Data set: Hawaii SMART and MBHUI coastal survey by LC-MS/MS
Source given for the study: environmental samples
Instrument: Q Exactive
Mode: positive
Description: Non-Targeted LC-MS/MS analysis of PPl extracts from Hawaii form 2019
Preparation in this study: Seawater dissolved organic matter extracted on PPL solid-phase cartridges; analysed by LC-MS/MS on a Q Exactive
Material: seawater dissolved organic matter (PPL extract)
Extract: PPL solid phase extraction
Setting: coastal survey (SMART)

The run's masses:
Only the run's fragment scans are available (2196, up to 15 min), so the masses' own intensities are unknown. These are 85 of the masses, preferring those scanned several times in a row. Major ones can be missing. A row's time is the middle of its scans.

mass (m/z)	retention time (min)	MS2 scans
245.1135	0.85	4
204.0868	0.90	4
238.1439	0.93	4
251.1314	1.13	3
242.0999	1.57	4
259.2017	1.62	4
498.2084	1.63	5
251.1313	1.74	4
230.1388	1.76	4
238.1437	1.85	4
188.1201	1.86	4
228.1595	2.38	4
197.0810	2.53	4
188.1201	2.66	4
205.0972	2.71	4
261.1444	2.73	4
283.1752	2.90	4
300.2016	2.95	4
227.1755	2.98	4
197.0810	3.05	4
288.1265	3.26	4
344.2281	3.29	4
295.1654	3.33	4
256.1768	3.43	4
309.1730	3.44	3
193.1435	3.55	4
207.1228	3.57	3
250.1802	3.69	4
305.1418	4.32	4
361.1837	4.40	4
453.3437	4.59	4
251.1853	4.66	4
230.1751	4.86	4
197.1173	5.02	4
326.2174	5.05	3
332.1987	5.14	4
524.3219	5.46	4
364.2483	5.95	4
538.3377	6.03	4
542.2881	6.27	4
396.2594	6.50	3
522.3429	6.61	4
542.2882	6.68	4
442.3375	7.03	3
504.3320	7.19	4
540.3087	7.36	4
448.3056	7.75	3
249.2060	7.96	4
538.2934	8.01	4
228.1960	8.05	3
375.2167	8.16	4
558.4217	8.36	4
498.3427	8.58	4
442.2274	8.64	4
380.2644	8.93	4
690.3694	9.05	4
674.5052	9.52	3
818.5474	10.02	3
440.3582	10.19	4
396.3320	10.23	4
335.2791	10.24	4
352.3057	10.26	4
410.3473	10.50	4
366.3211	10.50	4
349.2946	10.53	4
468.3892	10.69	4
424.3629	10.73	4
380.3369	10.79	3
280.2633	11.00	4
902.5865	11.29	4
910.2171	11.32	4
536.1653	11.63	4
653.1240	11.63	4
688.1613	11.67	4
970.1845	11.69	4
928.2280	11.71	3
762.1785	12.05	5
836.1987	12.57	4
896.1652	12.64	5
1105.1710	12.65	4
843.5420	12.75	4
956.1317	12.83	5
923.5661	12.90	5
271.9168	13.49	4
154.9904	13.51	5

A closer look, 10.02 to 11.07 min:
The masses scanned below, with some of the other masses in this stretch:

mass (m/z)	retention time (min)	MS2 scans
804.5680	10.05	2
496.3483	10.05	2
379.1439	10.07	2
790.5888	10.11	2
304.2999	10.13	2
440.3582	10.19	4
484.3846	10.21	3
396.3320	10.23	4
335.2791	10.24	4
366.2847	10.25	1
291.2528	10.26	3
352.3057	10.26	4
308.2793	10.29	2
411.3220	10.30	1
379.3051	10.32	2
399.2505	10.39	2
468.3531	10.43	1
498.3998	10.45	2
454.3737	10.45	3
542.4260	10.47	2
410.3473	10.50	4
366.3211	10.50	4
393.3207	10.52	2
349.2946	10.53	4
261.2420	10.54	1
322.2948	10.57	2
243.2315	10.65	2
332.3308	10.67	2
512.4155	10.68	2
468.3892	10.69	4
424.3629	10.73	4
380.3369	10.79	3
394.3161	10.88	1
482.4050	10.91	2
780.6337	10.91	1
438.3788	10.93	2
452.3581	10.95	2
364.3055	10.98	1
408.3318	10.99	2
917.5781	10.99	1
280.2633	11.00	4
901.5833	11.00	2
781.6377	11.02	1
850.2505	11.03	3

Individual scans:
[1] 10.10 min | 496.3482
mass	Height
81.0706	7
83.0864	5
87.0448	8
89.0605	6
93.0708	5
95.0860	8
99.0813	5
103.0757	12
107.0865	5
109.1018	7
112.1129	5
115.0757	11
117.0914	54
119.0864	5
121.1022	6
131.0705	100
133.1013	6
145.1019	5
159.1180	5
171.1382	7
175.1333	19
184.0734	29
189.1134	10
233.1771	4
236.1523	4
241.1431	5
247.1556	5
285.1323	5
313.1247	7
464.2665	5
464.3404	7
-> Ion C24H50NO9+, likely [M+NH4]+ of C24H46O9; structure open. Confidence 0.76.
Fragment ions: m/z 241.1431 C13H21O4+ | m/z 189.1134 C9H17O4+ | m/z 175.1333 C9H19O3+ | m/z 171.1382 C10H19O2+ | m/z 159.1180 C12H15+ | m/z 145.1019 C11H13+ | m/z 133.1013 C10H13+ | m/z 131.0705 C6H11O3+ | m/z 121.1022 C9H13+ | m/z 119.0864 C9H11+ | m/z 117.0914 C6H13O2+ | m/z 115.0757 C6H11O2+ | m/z 109.1018 C8H13+ | m/z 107.0865 C8H11+ | m/z 103.0757 C5H11O2+ | m/z 99.0813 C6H11O+ | m/z 95.0860 C7H11+ | m/z 93.0708 C7H9+ | m/z 89.0605 C4H9O2+ | m/z 87.0448 C4H7O2+ | m/z 83.0864 C6H11+ | m/z 81.0706 C6H9+
Structure candidates for C24H46O9 [M+NH4]+, most likely first: C=CCOC(C)COC(C)COC(C)COC(C)COC(C)COC(C)COC(C)C(=O)O (in silico), p=0.12 | not listed, p=0.88

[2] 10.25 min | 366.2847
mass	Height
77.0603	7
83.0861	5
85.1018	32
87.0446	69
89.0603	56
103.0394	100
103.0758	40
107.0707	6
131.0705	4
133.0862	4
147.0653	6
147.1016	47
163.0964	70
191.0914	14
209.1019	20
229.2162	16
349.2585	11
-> Ion C18H40NO6+, likely [M+NH4]+ of C18H36O6; structure open. Confidence 0.97.
Fragment ions: m/z 349.2585 C18H37O6+ loss of NH3 | m/z 229.2162 C14H29O2+ | m/z 209.1019 C8H17O6+ | m/z 191.0914 C8H15O5+ | m/z 163.0964 C7H15O4+ | m/z 147.1016 C7H15O3+ | m/z 147.0653 C6H11O4+ | m/z 133.0862 C6H13O3+ | m/z 131.0705 C6H11O3+ | m/z 107.0707 C4H11O3+ | m/z 103.0758 C5H11O2+ | m/z 103.0394 C4H7O3+ | m/z 89.0603 C4H9O2+ | m/z 87.0446 C4H7O2+ | m/z 85.1018 C6H13+ | m/z 83.0861 C6H11+ | m/z 77.0603 C3H9O2+
Structure candidates for C18H36O6 [M+NH4]+, most likely first: 2-[2-[2-(2-decoxyethoxy)ethoxy]ethoxy]acetic acid, CCCCCCCCCCOCCOCCOCCOCC(=O)O, p=0.44 | not listed, p=0.56

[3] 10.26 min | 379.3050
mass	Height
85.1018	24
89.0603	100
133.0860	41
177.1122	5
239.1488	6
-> Ion C20H43O6+, likely [M+H]+ of C20H42O6; structure open. Confidence 0.97. Likely class: Organooxygen compounds.
Fragment ions: m/z 239.1488 C10H23O6+ | m/z 177.1122 C8H17O4+ | m/z 133.0860 C6H13O3+ | m/z 89.0603 C4H9O2+ | m/z 85.1018 C6H13+
Structure candidates for C20H42O6 [M+H]+, most likely first: 2-[2-[2-[2-(2-decoxyethoxy)ethoxy]ethoxy]ethoxy]ethanol, CCCCCCCCCCOCCOCCOCCOCCOCCO, p=0.43 | CCCCCCCCC(C)OCCOCCOCCOCCOCCO, p=0.17 | CCCCCCC(C)CCOCCOCCOCCOCCOCCO, p=0.04 | not listed, p=0.36

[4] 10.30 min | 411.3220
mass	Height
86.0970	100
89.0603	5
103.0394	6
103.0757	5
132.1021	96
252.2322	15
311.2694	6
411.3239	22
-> Ion formula C23H43N2O4+; adduct and structure open. Confidence 0.98. Likely class: Carboxylic acids and derivatives.
Fragment ions: m/z 411.3239 C23H43N2O4+ (precursor) | m/z 311.2694 C18H35N2O2+ | m/z 252.2322 C16H30NO+ | m/z 132.1021 C6H14NO2+ | m/z 103.0757 C5H11O2+ | m/z 103.0394 C4H7O3+ | m/z 86.0970 C5H12N+

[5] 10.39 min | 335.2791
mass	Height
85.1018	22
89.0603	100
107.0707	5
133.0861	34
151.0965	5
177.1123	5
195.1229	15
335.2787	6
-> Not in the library, but it fragments like Tetraethyleneglycol monobutyl ether (CCCCOCCOCCOCCOCCO) offset by +84.0939 = +C6H12. That gives C18H38O5 ([M+H]+). The formula is firmer than the structure.
Fragment ions: m/z 335.2787 C18H39O5+ (precursor) | m/z 195.1229 C8H19O5+ | m/z 151.0965 C6H15O4+ | m/z 107.0707 C4H11O3+

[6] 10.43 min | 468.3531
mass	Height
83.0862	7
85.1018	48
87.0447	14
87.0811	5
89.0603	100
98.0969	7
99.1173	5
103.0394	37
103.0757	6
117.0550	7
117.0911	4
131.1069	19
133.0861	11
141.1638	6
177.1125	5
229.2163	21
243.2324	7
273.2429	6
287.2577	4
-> Ion C23H50NO8+, likely [M+NH4]+ of C23H46O8; structure open. Confidence 0.99.
Fragment ions: m/z 287.2577 C17H35O3+ | m/z 273.2429 C16H33O3+ | m/z 243.2324 C15H31O2+ | m/z 229.2163 C14H29O2+ | m/z 177.1125 C8H17O4+ | m/z 141.1638 C10H21+ | m/z 133.0861 C6H13O3+ | m/z 131.1069 C7H15O2+ | m/z 117.0911 C6H13O2+ | m/z 117.0550 C5H9O3+ | m/z 103.0757 C5H11O2+ | m/z 103.0394 C4H7O3+ | m/z 99.1173 C7H15+ | m/z 89.0603 C4H9O2+ | m/z 87.0811 C5H11O+ | m/z 87.0447 C4H7O2+ | m/z 85.1018 C6H13+ | m/z 83.0862 C6H11+
Structure candidates for C23H46O8 [M+NH4]+, most likely first: CCCCCCCCCCOCCOCCOCCOCCOCCOCC(=O)OC, p=0.18 | CCCCCCCCCCCOCCOCCOCCOCCOCCOCC(=O)O, p=0.15 | CCCCCCCCCCOCCOCCOCCOCCOCCOCCC(=O)O, p=0.06 | not listed, p=0.61

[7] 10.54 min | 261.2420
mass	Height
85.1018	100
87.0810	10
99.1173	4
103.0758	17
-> Ion C15H33O3+, likely [M+H]+ of C15H32O3; structure open. Confidence 0.89.
Fragment ions: m/z 103.0758 C5H11O2+ | m/z 99.1173 C7H15+ | m/z 87.0810 C5H11O+ | m/z 85.1018 C6H13+
Structure candidates for C15H32O3 [M+H]+, most likely first: CCCCCCCCCCOCCOCC(C)O (in silico), p=0.12 | not listed, p=0.88

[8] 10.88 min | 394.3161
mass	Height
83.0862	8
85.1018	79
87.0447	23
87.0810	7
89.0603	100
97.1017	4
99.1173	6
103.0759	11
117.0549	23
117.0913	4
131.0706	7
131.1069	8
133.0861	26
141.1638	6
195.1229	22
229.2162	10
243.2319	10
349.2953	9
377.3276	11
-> Ion C20H44NO6+, likely [M+NH4]+ of C20H40O6; structure open. Confidence 0.97.
Fragment ions: m/z 349.2953 C19H41O5+ loss of CH3NO | m/z 243.2319 C15H31O2+ | m/z 229.2162 C14H29O2+ | m/z 195.1229 C8H19O5+ | m/z 141.1638 C10H21+ | m/z 133.0861 C6H13O3+ | m/z 131.1069 C7H15O2+ | m/z 131.0706 C6H11O3+ | m/z 117.0913 C6H13O2+ | m/z 117.0549 C5H9O3+ | m/z 103.0759 C5H11O2+ | m/z 99.1173 C7H15+ | m/z 97.1017 C7H13+ | m/z 89.0603 C4H9O2+ | m/z 87.0810 C5H11O+ | m/z 87.0447 C4H7O2+ | m/z 85.1018 C6H13+ | m/z 83.0862 C6H11+

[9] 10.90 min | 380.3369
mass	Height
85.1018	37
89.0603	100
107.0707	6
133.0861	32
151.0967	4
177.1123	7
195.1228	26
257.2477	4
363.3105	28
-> Likely 3,6,9,12-Tetraoxatetracosan-1-ol, CCCCCCCCCCCCOCCOCCOCCOCCO or a close isomer (C20H42O5, [M+NH4]+). Confidence 0.90. Likely class: Organooxygen compounds.
Fragment ions: m/z 363.3105 C20H43O5+ loss of NH3 | m/z 195.1228 C8H19O5+ | m/z 151.0967 C6H15O4+ | m/z 107.0707 C4H11O3+ | m/z 85.1018 C6H13+
Structure candidates for C20H42O5 [M+NH4]+, most likely first: 3,6,9,12-Tetraoxatetracosan-1-ol, CCCCCCCCCCCCOCCOCCOCCOCCO, p=0.32 | CCCCCCCCCCOCCOCCOCC(C)OCC(C)O (in silico), p=0.07 | not listed, p=0.61

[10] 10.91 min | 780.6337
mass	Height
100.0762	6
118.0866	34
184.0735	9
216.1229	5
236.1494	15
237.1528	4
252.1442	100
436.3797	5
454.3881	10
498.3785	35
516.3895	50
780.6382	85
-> Ion formula probably C46H86NO8+. Confidence 0.62.
Fragment ions: m/z 780.6382 C46H86NO8+ (precursor) | m/z 516.3895 C28H54NO7+ | m/z 498.3785 C28H52NO6+ | m/z 436.3797 C27H50NO3+ | m/z 252.1442 C10H22NO6+ | m/z 236.1494 C10H22NO5+ | m/z 216.1229 C10H18NO4+ | m/z 118.0866 C5H12NO2+ | m/z 100.0762 C5H10NO+

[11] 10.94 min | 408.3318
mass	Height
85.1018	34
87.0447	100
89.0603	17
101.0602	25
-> Ion C21H46NO6+, likely [M+NH4]+ of C21H42O6; structure open. Confidence 0.87.
Fragment ions: m/z 101.0602 C5H9O2+ | m/z 87.0447 C4H7O2+ | m/z 85.1018 C6H13+

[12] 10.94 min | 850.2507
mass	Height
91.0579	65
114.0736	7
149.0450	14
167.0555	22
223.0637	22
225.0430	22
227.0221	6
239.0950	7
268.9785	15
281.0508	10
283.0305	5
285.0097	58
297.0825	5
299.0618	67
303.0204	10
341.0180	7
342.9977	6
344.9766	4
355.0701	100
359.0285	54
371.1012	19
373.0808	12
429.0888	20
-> Likely siloxane background ion. Confidence 0.95.

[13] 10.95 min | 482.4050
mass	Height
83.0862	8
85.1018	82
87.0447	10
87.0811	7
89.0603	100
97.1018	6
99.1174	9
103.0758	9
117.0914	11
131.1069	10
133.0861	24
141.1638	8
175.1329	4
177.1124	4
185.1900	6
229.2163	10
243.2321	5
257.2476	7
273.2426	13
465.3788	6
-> Tentatively CCCCCCCCCCCCCOCCOCCOCCOCCOCCOCCO or a related isomer (C25H52O7, [M+NH4]+). Confidence 0.51.
Fragment ions: m/z 465.3788 C25H53O7+ loss of NH3 | m/z 257.2476 C16H33O2+ | m/z 243.2321 C15H31O2+ | m/z 229.2163 C14H29O2+ | m/z 185.1900 C12H25O+ | m/z 175.1329 C9H19O3+ | m/z 141.1638 C10H21+ | m/z 131.1069 C7H15O2+ | m/z 117.0914 C6H13O2+ | m/z 103.0758 C5H11O2+ | m/z 99.1174 C7H15+ | m/z 97.1018 C7H13+ | m/z 87.0811 C5H11O+ | m/z 87.0447 C4H7O2+ | m/z 85.1018 C6H13+ | m/z 83.0862 C6H11+

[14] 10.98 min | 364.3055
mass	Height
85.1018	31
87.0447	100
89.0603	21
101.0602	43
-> Ion formula probably C19H42NO5+. Confidence 0.82.
Fragment ions: m/z 101.0602 C5H9O2+ | m/z 87.0447 C4H7O2+ | m/z 85.1018 C6H13+

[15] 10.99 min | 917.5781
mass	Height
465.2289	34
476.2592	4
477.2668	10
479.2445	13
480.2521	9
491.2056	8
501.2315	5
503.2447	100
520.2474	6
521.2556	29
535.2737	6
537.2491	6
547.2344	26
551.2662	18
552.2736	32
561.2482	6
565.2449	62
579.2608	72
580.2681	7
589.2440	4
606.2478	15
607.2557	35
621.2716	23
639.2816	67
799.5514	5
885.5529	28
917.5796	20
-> Ion formula probably C56H77N4O7+. Confidence 0.54.
Fragment ions: m/z 917.5796 C56H77N4O7+ (precursor) | m/z 885.5529 C55H73N4O6+ loss of CH4O | m/z 639.2816 C36H39N4O7+ | m/z 621.2716 C36H37N4O6+ | m/z 607.2557 C35H35N4O6+ | m/z 589.2440 C35H33N4O5+ | m/z 579.2608 C34H35N4O5+ | m/z 565.2449 C33H33N4O5+ | m/z 551.2662 C33H35N4O4+ | m/z 547.2344 C33H31N4O4+ | m/z 537.2491 C32H33N4O4+ | m/z 477.2668 C31H33N4O+ | m/z 476.2592 C33H34NO2+
Structure candidates for C56H76N4O7 [M+H]+, most likely first: C=Cc1c(C)c2cc3nc(c4c5nc(cc6[nH]c(cc1[nH]2)c(C)c6CC)C(C)=C5C(=O)OC4(OC)C(=O)OC)C(CCC(=O)OCC=C(C)CCCC(C)CCCC(C)CCCC(C)C)C3C, p=0.27 | C=Cc1c2[nH]c(c1C)C=C1N=C(C(=C(O)C(=O)OC)C3=NC(=CC4=NC(=C2)C(C)=C4CC)C(C)=C3C(=O)OC)C(CCC(=O)OCC=C(C)CCCC(C)CCCC(C)CCCC(C)C)C1C, p=0.04 | not listed, p=0.69

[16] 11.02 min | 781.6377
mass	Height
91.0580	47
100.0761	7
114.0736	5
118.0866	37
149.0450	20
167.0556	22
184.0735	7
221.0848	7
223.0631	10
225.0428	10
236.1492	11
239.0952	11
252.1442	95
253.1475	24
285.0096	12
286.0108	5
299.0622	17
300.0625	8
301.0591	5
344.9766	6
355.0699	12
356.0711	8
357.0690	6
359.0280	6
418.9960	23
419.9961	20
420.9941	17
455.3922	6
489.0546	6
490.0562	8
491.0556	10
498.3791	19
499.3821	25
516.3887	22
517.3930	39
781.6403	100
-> Fragments with one fitting formula: 149.0450 C5H9O5+, 118.0866 C5H12NO2+, 100.0761 C5H10NO+. No confident formula. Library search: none.

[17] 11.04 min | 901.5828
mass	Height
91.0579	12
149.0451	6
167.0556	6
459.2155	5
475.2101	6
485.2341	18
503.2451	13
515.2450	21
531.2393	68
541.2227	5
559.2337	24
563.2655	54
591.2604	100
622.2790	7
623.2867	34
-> Ion C56H77N4O6+, likely [M+H]+ of C56H76N4O6; structure open. Confidence 0.93.
Fragment ions: m/z 623.2867 C36H39N4O6+ | m/z 591.2604 C35H35N4O5+ | m/z 563.2655 C34H35N4O4+ | m/z 559.2337 C34H31N4O4+ | m/z 531.2393 C33H31N4O3+ | m/z 167.0556 C5H11O6+ | m/z 149.0451 C5H9O5+

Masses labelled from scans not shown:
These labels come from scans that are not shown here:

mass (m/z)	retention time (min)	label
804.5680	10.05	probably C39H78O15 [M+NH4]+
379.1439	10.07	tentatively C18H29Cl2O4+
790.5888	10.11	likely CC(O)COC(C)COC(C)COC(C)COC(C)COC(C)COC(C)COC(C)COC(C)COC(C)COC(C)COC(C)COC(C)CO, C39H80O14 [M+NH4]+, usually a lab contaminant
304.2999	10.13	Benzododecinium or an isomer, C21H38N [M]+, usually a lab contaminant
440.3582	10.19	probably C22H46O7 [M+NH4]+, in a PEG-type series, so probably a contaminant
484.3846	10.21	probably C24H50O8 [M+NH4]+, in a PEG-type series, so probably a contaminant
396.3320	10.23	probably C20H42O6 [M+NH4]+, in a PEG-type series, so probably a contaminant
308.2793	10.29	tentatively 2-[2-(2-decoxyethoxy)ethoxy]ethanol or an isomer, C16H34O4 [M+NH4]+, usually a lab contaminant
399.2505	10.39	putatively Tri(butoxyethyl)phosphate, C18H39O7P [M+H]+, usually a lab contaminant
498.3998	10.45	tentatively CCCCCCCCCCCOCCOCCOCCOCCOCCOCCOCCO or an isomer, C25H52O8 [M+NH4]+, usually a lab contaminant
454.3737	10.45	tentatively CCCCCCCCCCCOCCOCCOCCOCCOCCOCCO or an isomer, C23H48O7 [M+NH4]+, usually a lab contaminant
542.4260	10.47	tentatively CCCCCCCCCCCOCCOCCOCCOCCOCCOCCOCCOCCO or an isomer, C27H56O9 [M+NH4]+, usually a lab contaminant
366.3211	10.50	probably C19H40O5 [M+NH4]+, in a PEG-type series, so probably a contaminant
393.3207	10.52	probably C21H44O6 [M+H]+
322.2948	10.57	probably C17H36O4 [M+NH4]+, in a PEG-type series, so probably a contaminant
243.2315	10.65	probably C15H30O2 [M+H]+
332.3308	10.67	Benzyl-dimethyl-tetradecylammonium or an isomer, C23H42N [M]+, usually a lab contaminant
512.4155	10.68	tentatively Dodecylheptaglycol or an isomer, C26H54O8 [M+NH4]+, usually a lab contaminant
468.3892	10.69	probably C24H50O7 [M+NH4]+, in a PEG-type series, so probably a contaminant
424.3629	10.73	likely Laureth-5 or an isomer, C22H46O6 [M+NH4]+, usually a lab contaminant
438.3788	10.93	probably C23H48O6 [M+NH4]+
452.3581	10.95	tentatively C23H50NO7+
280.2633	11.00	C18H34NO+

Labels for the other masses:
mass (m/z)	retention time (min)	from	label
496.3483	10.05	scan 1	probably C24H46O9 [M+NH4]+
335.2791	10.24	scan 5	probably C18H38O5 [M+H]+, in a PEG-type series, so probably a contaminant
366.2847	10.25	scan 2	probably C18H36O6 [M+NH4]+
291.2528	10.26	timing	probably [M+H]+ of the molecule that gives 308.2793 (tentatively 2-[2-(2-decoxyethoxy)ethoxy]ethanol or an isomer), usually a lab contaminant
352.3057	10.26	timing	probably [M+NH4]+ of the molecule that gives 335.2791 (C18H38O5), in a PEG-type series, so probably a contaminant
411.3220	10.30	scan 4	C23H43N2O4+
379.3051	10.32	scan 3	probably C20H42O6 [M+H]+, in a PEG-type series, so probably a contaminant
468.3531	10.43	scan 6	probably C23H46O8 [M+NH4]+
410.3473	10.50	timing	probably [M+NH4]+ of the molecule that gives 393.3207 (C21H44O6)
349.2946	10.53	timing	probably [M+H]+ of the molecule that gives 366.3211 (C19H40O5), in a PEG-type series, so probably a contaminant
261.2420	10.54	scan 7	probably C15H32O3 [M+H]+
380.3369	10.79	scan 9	likely 3,6,9,12-Tetraoxatetracosan-1-ol or an isomer, C20H42O5 [M+NH4]+, usually a lab contaminant
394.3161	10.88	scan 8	probably C20H40O6 [M+NH4]+
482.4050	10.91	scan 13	tentatively CCCCCCCCCCCCCOCCOCCOCCOCCOCCOCCO or an isomer, C25H52O7 [M+NH4]+, usually a lab contaminant
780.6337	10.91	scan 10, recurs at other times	tentatively C46H86NO8+ (perhaps background, or a peak's tail)
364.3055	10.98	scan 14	tentatively C19H42NO5+
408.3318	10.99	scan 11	probably C21H42O6 [M+NH4]+
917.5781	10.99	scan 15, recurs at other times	tentatively C56H77N4O7+ (perhaps background, or a peak's tail)
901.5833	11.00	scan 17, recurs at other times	probably C56H76N4O6 [M+H]+ (perhaps background, or a peak's tail)
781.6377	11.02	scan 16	unknown
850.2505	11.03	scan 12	probably a siloxane background ion

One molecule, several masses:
- At 10.24 min, 2 masses probably come from one molecule, C18H38O5, in a PEG-type series, so probably a contaminant: 335.2791 [M+H]+ and 352.3057 [M+NH4]+.
- At 10.29 min, 2 masses probably come from one molecule, tentatively 2-[2-(2-decoxyethoxy)ethoxy]ethanol or an isomer (C16H34O4), usually a lab contaminant: 308.2793 [M+NH4]+ and 291.2528 [M+H]+.
- At 10.50 min, 2 masses probably come from one molecule, C19H40O5, in a PEG-type series, so probably a contaminant: 366.3211 [M+NH4]+ and 349.2946 [M+H]+.
- At 10.52 min, 2 masses probably come from one molecule, C21H44O6: 393.3207 [M+H]+ and 410.3473 [M+NH4]+.